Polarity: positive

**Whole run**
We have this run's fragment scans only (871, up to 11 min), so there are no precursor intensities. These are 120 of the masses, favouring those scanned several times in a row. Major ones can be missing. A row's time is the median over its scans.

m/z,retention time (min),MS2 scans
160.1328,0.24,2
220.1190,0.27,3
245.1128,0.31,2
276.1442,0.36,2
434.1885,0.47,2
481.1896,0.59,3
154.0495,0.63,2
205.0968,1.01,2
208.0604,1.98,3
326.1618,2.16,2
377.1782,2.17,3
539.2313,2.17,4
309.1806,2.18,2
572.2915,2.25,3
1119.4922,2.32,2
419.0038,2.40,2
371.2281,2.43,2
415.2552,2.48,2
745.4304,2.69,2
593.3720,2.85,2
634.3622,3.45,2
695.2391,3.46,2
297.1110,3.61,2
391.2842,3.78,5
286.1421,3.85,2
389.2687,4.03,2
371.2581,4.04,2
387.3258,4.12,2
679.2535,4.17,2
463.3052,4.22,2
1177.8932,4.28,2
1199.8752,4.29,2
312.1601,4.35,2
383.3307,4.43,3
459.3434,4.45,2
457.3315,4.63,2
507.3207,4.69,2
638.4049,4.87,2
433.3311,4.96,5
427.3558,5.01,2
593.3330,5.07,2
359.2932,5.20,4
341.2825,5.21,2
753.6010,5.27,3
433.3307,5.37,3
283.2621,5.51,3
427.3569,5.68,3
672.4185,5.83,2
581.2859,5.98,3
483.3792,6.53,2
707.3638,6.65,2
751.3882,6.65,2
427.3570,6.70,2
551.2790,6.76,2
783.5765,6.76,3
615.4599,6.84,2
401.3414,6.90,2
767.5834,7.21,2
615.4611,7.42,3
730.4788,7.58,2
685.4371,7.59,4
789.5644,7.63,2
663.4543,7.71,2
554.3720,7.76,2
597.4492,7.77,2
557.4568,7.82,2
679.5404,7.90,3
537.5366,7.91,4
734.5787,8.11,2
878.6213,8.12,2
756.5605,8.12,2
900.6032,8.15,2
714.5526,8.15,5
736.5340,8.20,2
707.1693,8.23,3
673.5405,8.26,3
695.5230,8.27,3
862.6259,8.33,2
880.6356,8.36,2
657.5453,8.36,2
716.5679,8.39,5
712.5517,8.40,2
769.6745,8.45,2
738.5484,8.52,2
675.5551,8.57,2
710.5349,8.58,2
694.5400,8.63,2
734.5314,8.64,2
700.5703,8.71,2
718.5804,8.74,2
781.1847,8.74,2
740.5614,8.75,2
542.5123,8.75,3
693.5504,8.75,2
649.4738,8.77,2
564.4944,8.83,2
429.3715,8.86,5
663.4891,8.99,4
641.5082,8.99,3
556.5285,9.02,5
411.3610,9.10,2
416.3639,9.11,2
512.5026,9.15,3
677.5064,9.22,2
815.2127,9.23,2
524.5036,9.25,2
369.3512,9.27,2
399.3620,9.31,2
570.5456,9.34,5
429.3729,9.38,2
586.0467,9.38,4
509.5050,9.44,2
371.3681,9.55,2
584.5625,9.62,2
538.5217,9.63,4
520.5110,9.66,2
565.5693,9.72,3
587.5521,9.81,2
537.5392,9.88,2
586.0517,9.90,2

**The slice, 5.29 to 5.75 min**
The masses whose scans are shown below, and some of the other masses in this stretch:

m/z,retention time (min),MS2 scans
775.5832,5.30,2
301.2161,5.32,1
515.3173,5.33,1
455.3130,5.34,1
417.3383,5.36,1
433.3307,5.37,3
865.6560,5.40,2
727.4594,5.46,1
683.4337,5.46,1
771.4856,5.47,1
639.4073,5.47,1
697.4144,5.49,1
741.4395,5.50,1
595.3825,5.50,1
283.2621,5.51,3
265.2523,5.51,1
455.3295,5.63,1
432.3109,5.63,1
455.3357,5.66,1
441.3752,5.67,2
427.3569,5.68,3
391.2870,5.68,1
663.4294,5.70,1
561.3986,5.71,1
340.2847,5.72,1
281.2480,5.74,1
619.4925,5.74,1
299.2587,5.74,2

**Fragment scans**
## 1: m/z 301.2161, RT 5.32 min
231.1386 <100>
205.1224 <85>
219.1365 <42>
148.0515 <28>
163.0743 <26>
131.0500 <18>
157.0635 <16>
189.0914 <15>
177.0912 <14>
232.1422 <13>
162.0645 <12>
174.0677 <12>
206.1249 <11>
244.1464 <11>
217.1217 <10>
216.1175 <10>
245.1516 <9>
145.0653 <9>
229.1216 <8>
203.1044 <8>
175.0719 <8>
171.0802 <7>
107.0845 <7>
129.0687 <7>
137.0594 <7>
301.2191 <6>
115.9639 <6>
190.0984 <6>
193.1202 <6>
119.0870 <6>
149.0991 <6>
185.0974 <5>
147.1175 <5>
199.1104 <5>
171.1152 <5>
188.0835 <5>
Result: Composition C20H29O2+; not identified further.
Fragment ions:
- 107.0845 C8H11+
- 119.0870 C9H11+
- 129.0687 C10H9+
- 131.0500 C9H7O+
- 137.0594 C8H9O2+
- 145.0653 C10H9O+
- 147.1175 C11H15+
- 157.0635 C11H9O+
- 163.0743 C10H11O2+
- 171.0802 C12H11O+
- 171.1152 C13H15+
- 177.0912 C11H13O2+
- 185.0974 C13H13O+
- 189.0914 C12H13O2+
- 193.1202 C12H17O2+
- 199.1104 C14H15O+
- 203.1044 C13H15O2+ loss of C7H14
- 205.1224 C13H17O2+ loss of C7H12
- 217.1217 C14H17O2+ loss of C6H12
- 219.1365 C14H19O2+ loss of C6H10
- 229.1216 C15H17O2+ loss of C5H12
- 231.1386 C15H19O2+ loss of C5H10
- 245.1516 C16H21O2+ loss of C4H8
- 301.2191 precursor
Possible structures for C20H28O2 [M+H]+ (probability):
- C=C(C)c1cc2c(c(OC)c1O)C1(C)CCCC(C)(C)C1C2 0.09
- COc1c(C(C)C)cc2c(c1O)C1=C(CC2)C(C)(C)CCC1 (in silico) 0.03
- none of these 0.88

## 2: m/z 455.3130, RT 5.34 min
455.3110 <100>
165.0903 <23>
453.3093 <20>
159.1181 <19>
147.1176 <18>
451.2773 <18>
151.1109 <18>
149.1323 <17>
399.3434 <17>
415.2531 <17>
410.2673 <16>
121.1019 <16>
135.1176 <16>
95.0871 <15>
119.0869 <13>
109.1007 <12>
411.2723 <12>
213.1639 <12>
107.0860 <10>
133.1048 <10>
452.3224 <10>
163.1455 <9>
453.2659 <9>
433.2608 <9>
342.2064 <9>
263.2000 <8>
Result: C27H44NaO4+; most likely C27H44O4 as [M+Na]+. No structure assigned. Another ion of the same compound would help confirm this.
Fragment ions:
- 107.0860 C8H11+
- 109.1007 C8H13+
- 119.0869 C9H11+
- 121.1019 C9H13+
- 135.1176 C10H15+
- 147.1176 C11H15+
- 149.1323 C11H17+
- 151.1109 C10H15O+
- 159.1181 C12H15+
- 165.0903 C10H13O2+
- 213.1639 C16H21+

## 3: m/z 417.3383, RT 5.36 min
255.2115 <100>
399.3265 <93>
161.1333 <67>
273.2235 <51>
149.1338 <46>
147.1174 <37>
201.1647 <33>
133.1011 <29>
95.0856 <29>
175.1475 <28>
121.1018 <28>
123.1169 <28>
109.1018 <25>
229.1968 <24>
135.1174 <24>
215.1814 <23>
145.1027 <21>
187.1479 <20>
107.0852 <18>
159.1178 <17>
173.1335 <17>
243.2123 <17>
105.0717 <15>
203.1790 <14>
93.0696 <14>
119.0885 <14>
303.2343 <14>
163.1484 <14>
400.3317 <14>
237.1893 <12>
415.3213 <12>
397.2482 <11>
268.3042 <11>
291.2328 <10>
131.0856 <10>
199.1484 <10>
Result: Composition C27H45O3+; not identified further. Class: Steroids and steroid derivatives.
Fragment ions:
- 93.0696 C7H9+
- 95.0856 C7H11+
- 107.0852 C8H11+
- 109.1018 C8H13+
- 121.1018 C9H13+
- 123.1169 C9H15+
- 131.0856 C10H11+
- 133.1011 C10H13+
- 135.1174 C10H15+
- 147.1174 C11H15+
- 149.1338 C11H17+
- 159.1178 C12H15+
- 161.1333 C12H17+
- 163.1484 C12H19+
- 173.1335 C13H17+
- 175.1475 C13H19+
- 187.1479 C14H19+
- 199.1484 C15H19+
- 201.1647 C15H21+
- 203.1790 C15H23+
- 229.1968 C17H25+
- 243.2123 C18H27+
- 255.2115 C19H27+
- 273.2235 C19H29O+
- 291.2328 C19H31O2+
- 303.2343 C20H31O2+
- 399.3265 C27H43O2+ loss of H2O
Possible structures (probability):
- 3beta,7beta-Dihydroxy-5beta-cholestan-26-oic acid, CC(CCCC(C)C1CCC2C3C(O)CC4CC(O)CCC4(C)C3CCC12C)C(=O)O as [M+H-H2O]+ 0.15
- 3beta,12alpha-Dihydroxy-5beta-cholestan-26-oic acid, CC(CCCC(C)C1CCC2C3CCC4CC(O)CCC4(C)C3CC(O)C12C)C(=O)O as [M+H-H2O]+ 0.05
- 3-hydroxy-5-cholestenoic acid, CC(CCCC(C)C1CCC2C3CC=C4CC(O)CCC4(C)C3CCC12C)C(=O)O as [M+H]+ 0.04
- none of these 0.76

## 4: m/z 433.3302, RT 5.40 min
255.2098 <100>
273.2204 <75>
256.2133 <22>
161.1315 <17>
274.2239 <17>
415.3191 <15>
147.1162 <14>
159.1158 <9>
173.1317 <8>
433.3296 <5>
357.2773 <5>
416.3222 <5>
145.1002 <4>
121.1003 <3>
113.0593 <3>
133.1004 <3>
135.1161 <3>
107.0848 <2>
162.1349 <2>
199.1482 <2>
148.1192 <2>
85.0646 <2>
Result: Comes out with scan 2, and together they fit one molecule, C27H44O4, as [M+Na]+ there and [M+H]+ here. Tentatively Barbourgenin, CC1C2C(CC3C4CCC5CC(O)CCC5(C)C4CCC32C)OC12CCC(CO)CO2 or a related isomer (C27H44O4, [M+H]+).
Fragment ions:
- 145.1002 C11H13+
- 147.1162 C11H15+
- 159.1158 C12H15+
- 161.1315 C12H17+
- 173.1317 C13H17+
- 255.2098 C19H27+
- 273.2204 C19H29O+
- 357.2773 C24H37O2+ loss of C3H8O2
- 415.3191 C27H43O3+ loss of H2O
- 433.3296 precursor

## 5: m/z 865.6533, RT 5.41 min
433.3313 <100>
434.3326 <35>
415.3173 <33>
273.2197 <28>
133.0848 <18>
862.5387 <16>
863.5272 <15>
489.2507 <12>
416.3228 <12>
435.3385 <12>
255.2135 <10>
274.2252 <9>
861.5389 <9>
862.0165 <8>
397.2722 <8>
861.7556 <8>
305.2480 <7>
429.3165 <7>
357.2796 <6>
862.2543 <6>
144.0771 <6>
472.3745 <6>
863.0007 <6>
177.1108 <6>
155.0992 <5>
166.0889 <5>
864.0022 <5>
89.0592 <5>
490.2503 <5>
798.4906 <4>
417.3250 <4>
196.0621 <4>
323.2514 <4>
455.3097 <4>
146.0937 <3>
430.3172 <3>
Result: Comes out with scan 4, and together they fit one molecule, C27H44O4, as [M+H]+ there and [2M+H]+ here. That would make the ion C54H89O8+.
Fragment ions:
- 273.2197 C19H29O+
- 305.2480 C20H33O2+
- 357.2796 C24H37O2+
- 397.2722 C26H37O3+
- 415.3173 C27H43O3+
- 433.3313 C27H45O4+
- 489.2507 C27H37O8+

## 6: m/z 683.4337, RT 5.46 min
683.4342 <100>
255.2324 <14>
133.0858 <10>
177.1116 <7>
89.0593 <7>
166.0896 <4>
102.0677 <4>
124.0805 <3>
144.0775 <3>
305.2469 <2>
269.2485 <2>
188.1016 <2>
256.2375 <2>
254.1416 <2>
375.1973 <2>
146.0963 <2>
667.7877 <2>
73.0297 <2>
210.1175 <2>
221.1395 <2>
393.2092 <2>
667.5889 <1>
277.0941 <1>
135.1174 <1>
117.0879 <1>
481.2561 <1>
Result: Tentative composition C35H64NaO11+.
Fragment ions:
- 73.0297 C3H5O2+
- 89.0593 C4H9O2+
- 133.0858 C6H13O3+
- 135.1174 C10H15+
- 177.1116 C8H17O4+
- 221.1395 C10H21O5+
- 255.2324 C16H31O2+
- 269.2485 C17H33O2+
- 277.0941 C11H17O8+
- 481.2561 C20H42NaO11+
- 683.4342 precursor
Possible structures for C35H64O11 [M+Na]+ (probability):
- CCCCCCCCCc1ccccc1OCCOCCOCCOCCOCCOCCOCCOCCOCCOCCO 0.11
- CCCCCCCCCc1ccc(OCCOCCOCCOCCOCCOCCOCCOCCOCCOCCO)cc1 0.09
- CCCCCCCCCc1cccc(OCCCOCCOCCOCCOCCOCCOCCOCCOCCOCO)c1 0.04
- none of these 0.76

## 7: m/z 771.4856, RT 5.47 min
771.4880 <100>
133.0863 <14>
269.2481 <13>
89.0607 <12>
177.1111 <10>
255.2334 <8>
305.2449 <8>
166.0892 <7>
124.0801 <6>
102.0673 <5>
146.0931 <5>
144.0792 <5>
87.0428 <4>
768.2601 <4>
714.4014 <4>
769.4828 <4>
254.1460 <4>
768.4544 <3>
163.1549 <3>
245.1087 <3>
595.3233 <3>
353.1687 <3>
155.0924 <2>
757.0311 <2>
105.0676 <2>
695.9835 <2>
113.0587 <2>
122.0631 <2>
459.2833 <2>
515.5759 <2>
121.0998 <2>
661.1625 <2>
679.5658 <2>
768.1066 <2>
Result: By mass alone: 163.1549 C6H19N4O+, 89.0607 C4H9O2+, 87.0428 C4H7O2+. Often a marker: 89.0607 (polyethylene glycol unit); isomers are possible.

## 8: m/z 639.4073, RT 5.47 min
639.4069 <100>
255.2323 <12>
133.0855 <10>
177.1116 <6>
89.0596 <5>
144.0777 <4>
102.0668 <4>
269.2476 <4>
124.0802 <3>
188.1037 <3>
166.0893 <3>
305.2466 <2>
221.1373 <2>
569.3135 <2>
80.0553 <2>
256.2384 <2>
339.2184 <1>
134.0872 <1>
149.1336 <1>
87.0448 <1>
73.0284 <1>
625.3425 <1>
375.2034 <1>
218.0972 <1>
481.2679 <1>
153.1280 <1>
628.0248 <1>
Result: Tentatively Nonoxynol-9, CCCCCCCCCc1ccc(OCCOCCOCCOCCOCCOCCOCCOCCOCCO)cc1 (C33H60O10, [M+Na]+).
Fragment ions:
- 73.0284 C3H5O2+
- 87.0448 C4H7O2+
- 89.0596 C4H9O2+
- 133.0855 C6H13O3+
- 149.1336 C11H17+
- 153.1280 C10H17O+
- 177.1116 C8H17O4+
- 221.1373 C10H21O5+
- 255.2323 C16H31O2+
- 269.2476 C17H33O2+
- 339.2184 C19H31O5+
- 375.2034 C18H31O8+
- 639.4069 precursor

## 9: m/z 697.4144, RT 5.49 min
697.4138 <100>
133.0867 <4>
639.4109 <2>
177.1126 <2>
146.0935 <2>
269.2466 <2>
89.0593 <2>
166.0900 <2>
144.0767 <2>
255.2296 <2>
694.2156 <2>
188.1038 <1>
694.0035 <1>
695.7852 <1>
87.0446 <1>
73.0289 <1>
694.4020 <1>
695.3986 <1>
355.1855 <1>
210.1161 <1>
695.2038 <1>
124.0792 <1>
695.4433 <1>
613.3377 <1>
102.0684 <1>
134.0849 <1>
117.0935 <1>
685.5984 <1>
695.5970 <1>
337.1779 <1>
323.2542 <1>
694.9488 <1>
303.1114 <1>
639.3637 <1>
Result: By mass alone: 89.0593 C4H9O2+, 87.0446 C4H7O2+, 73.0289 C3H5O2+. Often a marker: 89.0593 (polyethylene glycol unit); isomers are possible.

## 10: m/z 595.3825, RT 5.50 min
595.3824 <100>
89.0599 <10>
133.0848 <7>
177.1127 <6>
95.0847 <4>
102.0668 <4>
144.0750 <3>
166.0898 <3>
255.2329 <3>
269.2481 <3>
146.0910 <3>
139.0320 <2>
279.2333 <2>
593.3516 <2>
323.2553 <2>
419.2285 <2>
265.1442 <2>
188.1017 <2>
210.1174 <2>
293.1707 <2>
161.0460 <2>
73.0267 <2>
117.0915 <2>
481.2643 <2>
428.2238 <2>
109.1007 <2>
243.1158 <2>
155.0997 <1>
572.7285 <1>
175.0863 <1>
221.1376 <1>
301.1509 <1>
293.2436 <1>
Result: By mass alone: 144.0750 C5H10N3O2+, 89.0599 C4H9O2+, 73.0267 C3H5O2+. Often a marker: 89.0599 (polyethylene glycol unit); isomers are possible.

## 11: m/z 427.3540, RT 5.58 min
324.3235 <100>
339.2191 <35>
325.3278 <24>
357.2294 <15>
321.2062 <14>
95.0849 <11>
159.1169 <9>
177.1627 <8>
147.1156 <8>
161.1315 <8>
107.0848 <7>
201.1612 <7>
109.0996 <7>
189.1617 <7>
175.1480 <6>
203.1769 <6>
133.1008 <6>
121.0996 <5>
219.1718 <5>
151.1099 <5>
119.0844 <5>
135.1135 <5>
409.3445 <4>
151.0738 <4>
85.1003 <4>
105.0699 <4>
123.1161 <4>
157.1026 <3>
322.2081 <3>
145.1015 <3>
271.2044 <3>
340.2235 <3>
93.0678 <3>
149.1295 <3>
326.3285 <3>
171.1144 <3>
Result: Tentative composition C29H47O2+. This scan alone may not settle the call. Much of the strong signal is not assigned to this ion.

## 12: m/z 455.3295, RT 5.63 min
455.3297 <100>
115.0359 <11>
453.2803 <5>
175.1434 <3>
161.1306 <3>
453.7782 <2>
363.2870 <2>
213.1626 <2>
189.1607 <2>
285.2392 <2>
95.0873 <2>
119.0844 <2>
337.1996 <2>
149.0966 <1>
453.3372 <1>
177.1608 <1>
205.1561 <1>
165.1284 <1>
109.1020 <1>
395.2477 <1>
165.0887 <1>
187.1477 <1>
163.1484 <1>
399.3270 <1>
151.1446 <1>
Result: C24H48NaO6+; most likely C24H48O6 as [M+Na]+. No structure assigned. This scan alone may not settle the call.
Fragment ions:
- 109.1020 C8H13+
- 115.0359 C3H8NaO3+
- 149.0966 C10H13O+
- 163.1484 C12H19+
- 165.0887 C8H14NaO2+
- 165.1284 C11H17O+
- 187.1477 C14H19+
- 285.2392 C17H33O3+
- 455.3297 precursor

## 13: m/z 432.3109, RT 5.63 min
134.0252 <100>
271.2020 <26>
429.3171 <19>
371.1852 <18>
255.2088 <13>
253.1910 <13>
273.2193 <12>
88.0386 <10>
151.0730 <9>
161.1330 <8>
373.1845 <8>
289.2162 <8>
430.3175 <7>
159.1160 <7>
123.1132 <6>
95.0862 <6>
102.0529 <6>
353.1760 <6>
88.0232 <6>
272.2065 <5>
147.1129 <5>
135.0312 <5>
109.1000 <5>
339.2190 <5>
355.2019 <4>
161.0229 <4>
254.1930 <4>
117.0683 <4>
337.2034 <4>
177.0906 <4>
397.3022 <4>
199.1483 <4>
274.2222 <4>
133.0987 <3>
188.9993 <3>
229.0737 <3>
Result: Tentative composition C26H42NO4+. Much of the strong signal is not assigned to this ion.

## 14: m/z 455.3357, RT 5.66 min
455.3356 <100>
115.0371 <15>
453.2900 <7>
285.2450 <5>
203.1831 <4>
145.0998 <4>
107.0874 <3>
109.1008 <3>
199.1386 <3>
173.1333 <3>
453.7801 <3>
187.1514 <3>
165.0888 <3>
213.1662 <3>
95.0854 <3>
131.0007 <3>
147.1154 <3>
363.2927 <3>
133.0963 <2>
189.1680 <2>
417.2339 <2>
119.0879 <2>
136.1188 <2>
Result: Composition C24H48NaO6+; not identified further. This scan alone may not settle the call.

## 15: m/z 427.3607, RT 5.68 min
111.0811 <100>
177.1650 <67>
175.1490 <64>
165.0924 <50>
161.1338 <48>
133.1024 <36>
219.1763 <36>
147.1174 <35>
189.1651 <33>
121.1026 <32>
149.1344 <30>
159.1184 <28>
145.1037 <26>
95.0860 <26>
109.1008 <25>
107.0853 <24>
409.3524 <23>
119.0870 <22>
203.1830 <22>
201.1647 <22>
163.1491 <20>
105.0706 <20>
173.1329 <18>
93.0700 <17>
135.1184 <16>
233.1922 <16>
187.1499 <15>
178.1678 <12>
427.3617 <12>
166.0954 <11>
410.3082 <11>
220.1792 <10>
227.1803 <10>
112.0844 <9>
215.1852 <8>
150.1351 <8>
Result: Composition C29H47O2+; not identified further. This scan alone may not settle the call.
Fragment ions:
- 93.0700 C7H9+
- 95.0860 C7H11+
- 105.0706 C8H9+
- 107.0853 C8H11+
- 109.1008 C8H13+
- 111.0811 C7H11O+
- 119.0870 C9H11+
- 121.1026 C9H13+
- 133.1024 C10H13+
- 147.1174 C11H15+
- 161.1338 C12H17+
- 163.1491 C12H19+
- 165.0924 C10H13O2+
- 173.1329 C13H17+
- 175.1490 C13H19+
- 177.1650 C13H21+
- 189.1651 C14H21+
- 201.1647 C15H21+
- 227.1803 C17H23+

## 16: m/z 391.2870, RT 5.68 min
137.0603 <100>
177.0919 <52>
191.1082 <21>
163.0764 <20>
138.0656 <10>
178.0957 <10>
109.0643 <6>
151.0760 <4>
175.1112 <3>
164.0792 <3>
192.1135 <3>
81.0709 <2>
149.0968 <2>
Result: C24H39O4+; most likely C24H38O4 as [M+H]+. No structure assigned.
Fragment ions:
- 109.0643 C7H9O+
- 137.0603 C8H9O2+
- 151.0760 C9H11O2+
- 163.0764 C10H11O2+
- 177.0919 C11H13O2+
- 191.1082 C12H15O2+
Possible structures for C24H38O4 [M+H]+ (probability):
- Cc1cc(O)cc2c1OC(C)(CCCC(C)CCCC(C)CCC(=O)O)CC2 (in silico) 0.10
- none of these 0.90

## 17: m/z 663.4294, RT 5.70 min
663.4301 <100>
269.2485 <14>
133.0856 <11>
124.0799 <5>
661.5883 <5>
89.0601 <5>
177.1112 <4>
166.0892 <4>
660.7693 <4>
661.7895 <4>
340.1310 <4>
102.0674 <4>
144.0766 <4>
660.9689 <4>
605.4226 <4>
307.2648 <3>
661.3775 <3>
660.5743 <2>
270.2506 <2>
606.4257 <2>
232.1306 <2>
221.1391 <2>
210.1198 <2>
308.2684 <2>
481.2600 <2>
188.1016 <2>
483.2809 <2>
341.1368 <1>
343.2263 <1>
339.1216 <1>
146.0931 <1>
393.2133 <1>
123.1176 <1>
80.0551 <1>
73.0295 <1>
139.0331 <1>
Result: By mass alone: 123.1176 C9H15+, 89.0601 C4H9O2+, 73.0295 C3H5O2+. Often a marker: 89.0601 (polyethylene glycol unit); isomers are possible.

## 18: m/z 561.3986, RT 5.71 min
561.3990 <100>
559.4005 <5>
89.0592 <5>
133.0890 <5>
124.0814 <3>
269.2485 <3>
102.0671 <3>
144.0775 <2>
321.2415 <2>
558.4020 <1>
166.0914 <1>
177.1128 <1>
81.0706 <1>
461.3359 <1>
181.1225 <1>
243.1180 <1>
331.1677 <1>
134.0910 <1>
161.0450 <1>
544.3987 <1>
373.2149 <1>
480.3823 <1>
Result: Tentative composition C28H58NaO9+.

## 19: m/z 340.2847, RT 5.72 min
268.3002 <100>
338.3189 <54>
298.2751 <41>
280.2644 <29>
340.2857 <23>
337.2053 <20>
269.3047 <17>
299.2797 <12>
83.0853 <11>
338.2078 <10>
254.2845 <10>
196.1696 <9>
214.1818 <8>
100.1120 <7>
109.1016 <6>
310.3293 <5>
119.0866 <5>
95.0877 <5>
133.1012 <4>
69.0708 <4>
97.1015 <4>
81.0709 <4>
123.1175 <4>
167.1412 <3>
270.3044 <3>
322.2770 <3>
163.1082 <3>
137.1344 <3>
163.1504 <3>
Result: Tentative composition C20H38NO3+.
Fragment ions:
- 83.0853 C6H11+
- 100.1120 C6H14N+
- 109.1016 C8H13+
- 119.0866 C9H11+
- 196.1696 C12H22NO+
- 214.1818 C12H24NO2+
- 254.2845 C17H36N+ loss of C3H2O3
- 268.3002 C18H38N+ loss of C2O3
- 280.2644 C18H34NO+ loss of C2H4O2
- 298.2751 C18H36NO2+ loss of C2H2O
- 340.2857 precursor
Possible structures for C20H37NO3 [M+H]+ (probability):
- 2-[[(Z)-octadec-9-enyl]amino]-2-oxoacetic acid, CCCCCCCCC=CCCCCCCCCNC(=O)C(=O)O 0.27
- 2-acetamidooctadec-9-enoic acid, CCCCCCCCC=CCCCCCCC(NC(C)=O)C(=O)O 0.07
- [(Z,2S,3R)-2-acetamidohexadec-9-en-3-yl] acetate, CCCCCCC=CCCCCCC(OC(C)=O)C(C)NC(C)=O 0.04
- none of these 0.62

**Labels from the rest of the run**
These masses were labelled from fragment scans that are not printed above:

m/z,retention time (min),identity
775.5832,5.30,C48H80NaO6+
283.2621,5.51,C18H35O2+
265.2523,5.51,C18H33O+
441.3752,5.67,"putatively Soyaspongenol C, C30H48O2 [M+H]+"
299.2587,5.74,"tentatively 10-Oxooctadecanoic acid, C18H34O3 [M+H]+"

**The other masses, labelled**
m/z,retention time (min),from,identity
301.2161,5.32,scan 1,C20H29O2+
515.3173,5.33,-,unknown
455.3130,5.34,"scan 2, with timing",probably [M+Na]+ of the molecule that gives 433.3307 (tentatively Barbourgenin or an isomer)
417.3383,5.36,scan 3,C27H45O3+
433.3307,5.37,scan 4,"tentatively Barbourgenin or an isomer, C27H44O4 [M+H]+"
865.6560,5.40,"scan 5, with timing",probably [2M+H]+ of the molecule that gives 433.3307 (tentatively Barbourgenin or an isomer)
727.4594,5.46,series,"probably an ethoxylated polymer, one of a series 44.026 Da apart in neutral mass"
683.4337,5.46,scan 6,"tentatively C35H64NaO11+, in a PEG-type series, so probably a contaminant"
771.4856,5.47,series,"probably an ethoxylated polymer, one of a series 44.026 Da apart in neutral mass"
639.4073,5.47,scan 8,"tentatively Nonoxynol-9, C33H60O10 [M+Na]+, usually a lab contaminant"
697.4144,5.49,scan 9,unknown
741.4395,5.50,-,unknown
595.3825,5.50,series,"probably an ethoxylated polymer, one of a series 44.026 Da apart in neutral mass"
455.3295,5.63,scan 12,probably C24H48O6 [M+Na]+
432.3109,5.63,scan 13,tentatively C26H42NO4+ (the spectrum may be mixed)
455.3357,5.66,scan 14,probably C24H48NaO6+
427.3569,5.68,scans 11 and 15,tentatively C29H47O2+ (the spectrum may be mixed)
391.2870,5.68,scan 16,probably C24H38O4 [M+H]+
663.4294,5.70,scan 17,unknown
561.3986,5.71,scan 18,tentatively C28H58NaO9+
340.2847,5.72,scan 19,tentatively C20H38NO3+
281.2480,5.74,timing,probably [M+H-H2O]+ of the molecule that gives 299.2587 (tentatively 10-Oxooctadecanoic acid)
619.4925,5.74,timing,probably [2M+Na]+ of the molecule that gives 299.2587 (tentatively 10-Oxooctadecanoic acid)

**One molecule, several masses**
- At 5.37 min, 3 masses probably come from one molecule, tentatively Barbourgenin or an isomer (C27H44O4): 433.3307 [M+H]+, 455.3130 [M+Na]+ and 865.6560 [2M+H]+.
- At 5.74 min, 3 masses probably come from one molecule, tentatively 10-Oxooctadecanoic acid (C18H34O3): 299.2587 [M+H]+, 281.2480 [M+H-H2O]+ and 619.4925 [2M+Na]+.